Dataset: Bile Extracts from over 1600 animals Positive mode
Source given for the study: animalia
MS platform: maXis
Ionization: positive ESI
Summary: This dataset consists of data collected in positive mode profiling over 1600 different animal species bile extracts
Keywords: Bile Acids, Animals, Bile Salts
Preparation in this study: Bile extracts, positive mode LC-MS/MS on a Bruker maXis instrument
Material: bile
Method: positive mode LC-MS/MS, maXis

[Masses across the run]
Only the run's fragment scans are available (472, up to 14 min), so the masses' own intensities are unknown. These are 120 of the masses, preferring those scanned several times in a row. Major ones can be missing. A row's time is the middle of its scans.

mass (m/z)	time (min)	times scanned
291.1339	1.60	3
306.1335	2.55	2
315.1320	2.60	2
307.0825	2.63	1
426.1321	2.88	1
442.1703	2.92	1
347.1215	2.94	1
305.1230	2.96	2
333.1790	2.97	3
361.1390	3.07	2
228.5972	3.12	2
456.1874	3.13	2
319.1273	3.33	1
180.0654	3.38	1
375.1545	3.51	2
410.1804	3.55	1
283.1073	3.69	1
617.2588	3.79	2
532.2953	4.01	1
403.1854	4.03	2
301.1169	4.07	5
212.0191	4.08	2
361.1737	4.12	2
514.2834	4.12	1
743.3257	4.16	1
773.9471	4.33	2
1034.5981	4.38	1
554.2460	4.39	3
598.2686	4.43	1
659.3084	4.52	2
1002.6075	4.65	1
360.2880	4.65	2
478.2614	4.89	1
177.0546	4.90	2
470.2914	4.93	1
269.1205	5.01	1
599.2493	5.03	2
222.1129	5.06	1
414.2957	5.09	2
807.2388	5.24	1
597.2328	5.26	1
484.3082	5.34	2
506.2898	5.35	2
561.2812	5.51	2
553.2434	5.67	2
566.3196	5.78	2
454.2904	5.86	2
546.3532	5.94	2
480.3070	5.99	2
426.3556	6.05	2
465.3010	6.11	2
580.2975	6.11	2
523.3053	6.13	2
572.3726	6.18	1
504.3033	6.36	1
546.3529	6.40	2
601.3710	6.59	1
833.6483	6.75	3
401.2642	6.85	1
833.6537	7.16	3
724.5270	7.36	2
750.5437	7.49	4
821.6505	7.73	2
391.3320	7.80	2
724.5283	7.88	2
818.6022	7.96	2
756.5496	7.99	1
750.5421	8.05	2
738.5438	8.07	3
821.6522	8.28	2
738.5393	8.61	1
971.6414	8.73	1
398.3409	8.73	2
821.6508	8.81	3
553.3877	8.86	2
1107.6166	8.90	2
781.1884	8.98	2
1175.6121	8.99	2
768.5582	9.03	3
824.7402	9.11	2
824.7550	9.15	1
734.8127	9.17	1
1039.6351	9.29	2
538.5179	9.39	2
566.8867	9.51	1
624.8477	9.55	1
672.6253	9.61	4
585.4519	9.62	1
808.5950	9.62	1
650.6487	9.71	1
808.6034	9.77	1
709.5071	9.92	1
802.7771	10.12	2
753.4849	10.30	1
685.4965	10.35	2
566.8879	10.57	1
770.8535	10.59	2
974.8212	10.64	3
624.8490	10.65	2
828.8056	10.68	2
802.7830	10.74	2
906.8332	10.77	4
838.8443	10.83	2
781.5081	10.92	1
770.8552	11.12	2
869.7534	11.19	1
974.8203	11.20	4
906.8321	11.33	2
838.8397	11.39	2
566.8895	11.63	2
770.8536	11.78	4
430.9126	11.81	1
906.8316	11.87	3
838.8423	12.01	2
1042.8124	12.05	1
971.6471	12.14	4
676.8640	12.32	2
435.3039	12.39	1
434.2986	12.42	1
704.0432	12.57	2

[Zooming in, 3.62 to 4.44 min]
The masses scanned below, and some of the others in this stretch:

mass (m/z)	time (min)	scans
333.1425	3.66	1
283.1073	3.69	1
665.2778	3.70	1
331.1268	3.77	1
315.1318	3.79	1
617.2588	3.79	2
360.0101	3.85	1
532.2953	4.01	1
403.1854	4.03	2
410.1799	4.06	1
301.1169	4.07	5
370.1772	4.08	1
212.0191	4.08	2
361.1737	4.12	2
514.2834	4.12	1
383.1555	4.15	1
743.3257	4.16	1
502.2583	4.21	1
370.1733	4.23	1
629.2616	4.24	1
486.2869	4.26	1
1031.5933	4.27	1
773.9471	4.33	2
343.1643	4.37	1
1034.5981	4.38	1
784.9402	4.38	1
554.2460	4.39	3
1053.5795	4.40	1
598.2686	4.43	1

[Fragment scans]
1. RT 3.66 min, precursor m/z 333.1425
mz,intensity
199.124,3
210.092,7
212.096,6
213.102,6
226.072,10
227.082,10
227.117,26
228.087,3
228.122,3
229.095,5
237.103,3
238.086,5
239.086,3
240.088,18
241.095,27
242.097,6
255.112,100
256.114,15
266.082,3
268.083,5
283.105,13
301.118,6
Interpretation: Assigned product ions: 255.112 C15H15N2O2+, 241.095 C14H13N2O2+, 227.117 C14H15N2O+. Ion C17H21N2O5+, likely [M+H]+ of C17H20N2O5; structure open.

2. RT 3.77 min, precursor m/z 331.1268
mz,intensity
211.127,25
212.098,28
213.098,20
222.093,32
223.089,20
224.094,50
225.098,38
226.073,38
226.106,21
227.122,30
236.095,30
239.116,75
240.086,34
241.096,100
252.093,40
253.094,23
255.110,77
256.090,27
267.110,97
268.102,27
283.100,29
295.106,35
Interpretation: Mass differences fit 2 H2O to 295.106, CH2O2 + H2O to 267.110.

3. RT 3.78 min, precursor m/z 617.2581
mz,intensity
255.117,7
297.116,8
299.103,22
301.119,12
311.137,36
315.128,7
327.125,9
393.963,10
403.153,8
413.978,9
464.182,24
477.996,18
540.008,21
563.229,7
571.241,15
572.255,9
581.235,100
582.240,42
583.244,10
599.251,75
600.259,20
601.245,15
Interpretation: Candidate ion formulas, none certain: C33H37N4O8+ 0.13. Mass differences fit 2 H2O to 581.235.

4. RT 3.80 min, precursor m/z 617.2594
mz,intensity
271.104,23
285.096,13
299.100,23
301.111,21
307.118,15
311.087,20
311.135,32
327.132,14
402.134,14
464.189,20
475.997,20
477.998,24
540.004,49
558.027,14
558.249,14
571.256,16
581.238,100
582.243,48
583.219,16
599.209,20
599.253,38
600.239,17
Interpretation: Mass differences fit 2 H2O to 581.238, CH2O2 to 571.256.

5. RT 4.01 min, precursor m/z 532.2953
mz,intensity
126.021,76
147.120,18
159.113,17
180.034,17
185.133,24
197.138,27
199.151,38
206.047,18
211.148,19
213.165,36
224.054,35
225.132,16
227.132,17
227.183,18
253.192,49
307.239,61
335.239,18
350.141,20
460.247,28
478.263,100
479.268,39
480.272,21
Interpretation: Fragment formulas: 478.263 C26H40NO5S+, 126.021 C2H8NO3S+. Ion C26H46NO8S+, likely [M+H]+ of C26H45NO8S; structure open.
Candidates for C26H45NO8S [M+H]+, with the chance of each: CC(CC(O)C(=O)NCCS(=O)(=O)O)C1CCC2C3C(O)CC4CC(O)CCC4(C)C3CC(O)C12C, p=0.45 | CC(CC(O)C(=O)NCCS(=O)(=O)O)C1CC(O)C2C3C(O)CC4CC(O)CCC4(C)C3CCC12C, p=0.07 | something else, p=0.48

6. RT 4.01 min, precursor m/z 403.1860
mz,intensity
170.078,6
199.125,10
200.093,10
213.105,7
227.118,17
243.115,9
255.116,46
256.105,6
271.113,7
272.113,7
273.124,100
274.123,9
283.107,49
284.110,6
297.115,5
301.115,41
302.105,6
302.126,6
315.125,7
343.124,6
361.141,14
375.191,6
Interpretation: Assigned ions: 301.115 C16H17N2O4+, 283.107 C16H15N2O3+, 255.116 C20H15+. Ion C21H27N2O6+, likely [M+H]+ of C21H26N2O6; structure open.

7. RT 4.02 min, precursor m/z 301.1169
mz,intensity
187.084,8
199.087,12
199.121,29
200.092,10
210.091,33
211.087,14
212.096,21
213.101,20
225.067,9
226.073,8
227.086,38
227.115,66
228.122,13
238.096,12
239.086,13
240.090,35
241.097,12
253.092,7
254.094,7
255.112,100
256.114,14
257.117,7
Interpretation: Peaks explained: 255.112 C15H15N2O2+, 227.115 C14H15N2O+, 210.091 C14H12NO+. Ion C16H17N2O4+, likely [M+H]+ of C16H16N2O4; structure open.

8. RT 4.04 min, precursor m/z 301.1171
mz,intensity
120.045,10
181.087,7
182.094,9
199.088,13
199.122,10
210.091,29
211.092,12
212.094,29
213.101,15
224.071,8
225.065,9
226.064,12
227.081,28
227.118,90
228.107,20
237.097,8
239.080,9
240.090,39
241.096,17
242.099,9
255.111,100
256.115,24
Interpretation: Peaks explained: 255.111 C15H15N2O2+, 227.118 C14H15N2O+, 227.081 C13H11N2O2+, 213.101 C13H13N2O+, 210.091 C14H12NO+, 199.088 C12H11N2O+. Ion C16H17N2O4+, likely [M+H]+ of C16H16N2O4; structure open.

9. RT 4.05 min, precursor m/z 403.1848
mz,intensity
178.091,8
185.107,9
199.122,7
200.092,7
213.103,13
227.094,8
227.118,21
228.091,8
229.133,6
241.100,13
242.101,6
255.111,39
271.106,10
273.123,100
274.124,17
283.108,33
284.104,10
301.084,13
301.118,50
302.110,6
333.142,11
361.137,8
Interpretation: Fragment formulas: 301.118 C16H17N2O4+, 283.108 C16H15N2O3+, 273.123 C15H17N2O3+, 255.111 C15H15N2O2+, 227.118 C14H15N2O+, 213.103 C13H13N2O+. Ion C21H27N2O6+, likely [M+H]+ of C21H26N2O6; structure open.

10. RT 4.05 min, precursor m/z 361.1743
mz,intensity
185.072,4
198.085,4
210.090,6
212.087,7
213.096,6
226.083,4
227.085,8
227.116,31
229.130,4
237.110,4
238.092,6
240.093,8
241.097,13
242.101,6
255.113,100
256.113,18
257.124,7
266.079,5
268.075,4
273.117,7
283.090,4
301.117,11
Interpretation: Ion C19H25N2O5+, likely [M+H]+ of C19H24N2O5; structure open. A better scan would help confirm this.

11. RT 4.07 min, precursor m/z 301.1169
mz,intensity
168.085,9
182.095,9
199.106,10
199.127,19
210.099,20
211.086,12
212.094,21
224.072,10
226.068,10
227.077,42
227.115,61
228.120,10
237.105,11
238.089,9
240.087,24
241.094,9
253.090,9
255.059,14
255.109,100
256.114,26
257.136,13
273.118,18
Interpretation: Assigned product ions: 255.109 C15H15N2O2+, 241.094 C14H13N2O2+, 227.115 C14H15N2O+, 224.072 C14H10NO2+, 211.086 C13H11N2O+, 182.095 C13H12N+. Ion formula probably C16H17N2O4+.

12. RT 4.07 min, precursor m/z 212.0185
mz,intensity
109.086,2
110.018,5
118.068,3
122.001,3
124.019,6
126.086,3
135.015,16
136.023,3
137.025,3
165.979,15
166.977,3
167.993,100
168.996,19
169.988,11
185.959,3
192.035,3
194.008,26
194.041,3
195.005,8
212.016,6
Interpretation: Peaks explained: 194.008 C9H8NS2+, 167.993 C7H6NS2+, 165.979 C7H4NS2+, 124.019 C6H6NS+. [M+H]+ of C9H9NOS2, probably 2-(1,3-benzothiazol-2-ylsulfanyl)ethanol, OCCSc1nc2ccccc2s1.
Candidates for C9H9NOS2 [M+H]+, with the chance of each: 2-(1,3-benzothiazol-2-ylsulfanyl)ethanol, OCCSc1nc2ccccc2s1, p=0.72 | 1-(1,3-benzothiazol-2-ylsulfanyl)ethanol, CC(O)Sc1nc2ccccc2s1, p=0.03 | 2-(2,1-benzothiazol-3-ylsulfanyl)ethanol, OCCSc1snc2ccccc12, p=0.03 | something else, p=0.22

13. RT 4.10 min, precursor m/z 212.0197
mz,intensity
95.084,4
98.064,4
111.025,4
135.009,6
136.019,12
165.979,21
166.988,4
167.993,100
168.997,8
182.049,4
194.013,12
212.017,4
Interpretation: [M+H]+ of C9H9NOS2, probably 2-(1,3-benzothiazol-2-ylsulfanyl)ethanol, OCCSc1nc2ccccc2s1. A better scan would help confirm this.
Candidates for C9H9NOS2 [M+H]+, with the chance of each: 2-(1,3-benzothiazol-2-ylsulfanyl)ethanol, OCCSc1nc2ccccc2s1, p=0.74 | something else, p=0.26

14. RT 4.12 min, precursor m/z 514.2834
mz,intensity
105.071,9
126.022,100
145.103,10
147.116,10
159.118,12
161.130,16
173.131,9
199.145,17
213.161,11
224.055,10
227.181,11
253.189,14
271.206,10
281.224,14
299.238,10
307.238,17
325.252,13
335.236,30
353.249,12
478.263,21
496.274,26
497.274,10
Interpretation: Fragments: 496.274 C26H42NO6S+, 478.263 C26H40NO5S+, 126.022 C2H8NO3S+. Ion C26H44NO7S+, likely [M+H]+ of C26H43NO7S; structure open.
Candidates for C26H43NO7S [M+H]+, with the chance of each: CC(CC(O)C(=O)NCCS(=O)(=O)O)C1CCC2C3C(O)CC4CC(=O)CCC4(C)C3CCC12C (in silico), p=0.15 | CC(C=CC(=O)NCCS(=O)(=O)O)C1CCC2C3C(O)C(O)C4CC(O)CCC4(C)C3CCC12C, p=0.06 | something else, p=0.79

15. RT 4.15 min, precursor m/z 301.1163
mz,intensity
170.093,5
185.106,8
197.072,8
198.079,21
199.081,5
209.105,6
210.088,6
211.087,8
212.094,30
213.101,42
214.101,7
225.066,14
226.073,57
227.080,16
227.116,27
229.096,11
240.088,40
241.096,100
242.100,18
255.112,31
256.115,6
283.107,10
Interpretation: Peaks explained: 255.112 C15H15N2O2+, 241.096 C14H13N2O2+, 227.116 C14H15N2O+, 227.080 C13H11N2O2+, 225.066 C13H9N2O2+, 213.101 C13H13N2O+. Ion C16H17N2O4+, likely [M+H]+ of C16H16N2O4; structure open.

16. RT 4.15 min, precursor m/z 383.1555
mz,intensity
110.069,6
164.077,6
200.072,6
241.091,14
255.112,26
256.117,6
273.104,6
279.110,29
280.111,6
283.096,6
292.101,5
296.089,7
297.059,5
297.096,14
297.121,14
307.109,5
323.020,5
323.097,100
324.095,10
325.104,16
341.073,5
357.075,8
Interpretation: Elutes with scan 10, and the two masses fit one molecule, C19H24N2O5, as [M+H]+ there and [M+Na]+ here. The ion is then C19H24N2NaO5+.

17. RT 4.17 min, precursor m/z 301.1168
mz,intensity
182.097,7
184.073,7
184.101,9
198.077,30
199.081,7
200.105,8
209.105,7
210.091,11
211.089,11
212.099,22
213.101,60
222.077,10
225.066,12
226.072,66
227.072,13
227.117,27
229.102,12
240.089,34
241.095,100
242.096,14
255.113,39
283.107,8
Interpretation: Fragment formulas: 255.113 C15H15N2O2+, 241.095 C14H13N2O2+, 213.101 C13H13N2O+. Ion C16H17N2O4+, likely [M+H]+ of C16H16N2O4; structure open.

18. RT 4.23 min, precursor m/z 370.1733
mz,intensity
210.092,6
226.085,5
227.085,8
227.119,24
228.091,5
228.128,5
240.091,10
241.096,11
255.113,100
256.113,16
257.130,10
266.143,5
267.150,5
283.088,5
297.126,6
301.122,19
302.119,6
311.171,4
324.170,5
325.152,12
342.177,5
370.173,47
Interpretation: Peaks explained: 255.113 C15H15N2O2+, 227.119 C14H15N2O+. Ion formula probably C20H24N3O4+.

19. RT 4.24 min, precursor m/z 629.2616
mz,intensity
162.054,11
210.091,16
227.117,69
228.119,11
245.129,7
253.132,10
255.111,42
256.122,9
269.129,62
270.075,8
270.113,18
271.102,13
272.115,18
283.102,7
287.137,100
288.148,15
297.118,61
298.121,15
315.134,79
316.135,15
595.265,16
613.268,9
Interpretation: Ion formula probably C34H37N4O8+. Another ion of the same compound would help confirm this.

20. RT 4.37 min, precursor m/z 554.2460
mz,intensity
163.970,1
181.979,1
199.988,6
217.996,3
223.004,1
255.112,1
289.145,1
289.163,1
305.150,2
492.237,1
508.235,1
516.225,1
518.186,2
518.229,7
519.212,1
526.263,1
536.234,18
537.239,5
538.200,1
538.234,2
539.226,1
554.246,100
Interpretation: Ion formula probably C29H36N3O8+. A better scan would help confirm this.

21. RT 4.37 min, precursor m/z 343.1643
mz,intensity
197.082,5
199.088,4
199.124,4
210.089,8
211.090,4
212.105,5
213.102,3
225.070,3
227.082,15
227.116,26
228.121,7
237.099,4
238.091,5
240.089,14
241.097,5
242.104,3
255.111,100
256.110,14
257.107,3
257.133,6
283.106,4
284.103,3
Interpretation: Fragment formulas: 255.111 C15H15N2O2+, 241.097 C14H13N2O2+, 227.116 C14H15N2O+, 212.105 C14H14NO+, 210.089 C14H12NO+, 197.082 C10H13O4+. Ion C19H23N2O4+, likely [M+H]+ of C19H22N2O4; structure open.

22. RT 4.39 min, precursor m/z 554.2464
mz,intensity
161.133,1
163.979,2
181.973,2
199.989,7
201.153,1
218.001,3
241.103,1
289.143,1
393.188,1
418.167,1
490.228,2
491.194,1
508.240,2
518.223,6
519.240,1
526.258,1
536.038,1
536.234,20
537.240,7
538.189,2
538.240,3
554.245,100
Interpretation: Ion formula probably C29H36N3O8+. A better scan would help confirm this.

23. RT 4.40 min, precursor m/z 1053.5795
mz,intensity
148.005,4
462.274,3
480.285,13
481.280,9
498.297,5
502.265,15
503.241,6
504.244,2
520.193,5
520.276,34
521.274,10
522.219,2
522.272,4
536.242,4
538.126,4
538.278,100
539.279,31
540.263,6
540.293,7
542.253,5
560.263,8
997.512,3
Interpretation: Ion formula probably C52H90N2NaO14S2+. Much of the strong signal is not assigned to this ion.

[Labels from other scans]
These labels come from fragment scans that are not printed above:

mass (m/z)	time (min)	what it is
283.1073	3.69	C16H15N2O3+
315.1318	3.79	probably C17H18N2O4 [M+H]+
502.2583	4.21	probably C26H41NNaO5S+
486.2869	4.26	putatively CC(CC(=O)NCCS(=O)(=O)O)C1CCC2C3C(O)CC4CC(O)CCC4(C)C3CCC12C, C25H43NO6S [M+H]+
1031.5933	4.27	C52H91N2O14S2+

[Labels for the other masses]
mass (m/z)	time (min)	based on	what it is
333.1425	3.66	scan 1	probably C17H20N2O5 [M+H]+
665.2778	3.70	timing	probably [2M+H]+ of the molecule that gives 333.1425 (C17H20N2O5)
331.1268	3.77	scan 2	not assigned
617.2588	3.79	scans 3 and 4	not assigned
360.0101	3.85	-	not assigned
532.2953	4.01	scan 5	probably C26H45NO8S [M+H]+
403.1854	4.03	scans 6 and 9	probably C21H26N2O6 [M+H]+
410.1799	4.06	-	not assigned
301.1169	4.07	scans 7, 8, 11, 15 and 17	probably C16H16N2O4 [M+H]+
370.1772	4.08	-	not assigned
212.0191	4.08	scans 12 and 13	likely 2-(1,3-benzothiazol-2-ylsulfanyl)ethanol, C9H9NOS2 [M+H]+, usually a lab contaminant
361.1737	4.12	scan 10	probably C19H24N2O5 [M+H]+
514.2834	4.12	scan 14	probably C26H43NO7S [M+H]+
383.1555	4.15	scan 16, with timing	probably [M+Na]+ of the molecule that gives 361.1737 (C19H24N2O5)
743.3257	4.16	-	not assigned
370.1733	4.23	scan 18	tentatively C20H24N3O4+
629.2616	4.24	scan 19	tentatively C34H37N4O8+
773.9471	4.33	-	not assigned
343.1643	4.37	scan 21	probably C19H22N2O4 [M+H]+
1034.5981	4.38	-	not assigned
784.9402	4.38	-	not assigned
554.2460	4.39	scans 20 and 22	tentatively C29H36N3O8+
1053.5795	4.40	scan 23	tentatively C52H90N2NaO14S2+ (the spectrum may be mixed)
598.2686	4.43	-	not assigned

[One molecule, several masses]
- At 3.66 min, 2 masses probably come from one molecule, C17H20N2O5: 333.1425 [M+H]+ and 665.2778 [2M+H]+.
- At 4.12 min, 2 masses probably come from one molecule, C19H24N2O5: 361.1737 [M+H]+ and 383.1555 [M+Na]+.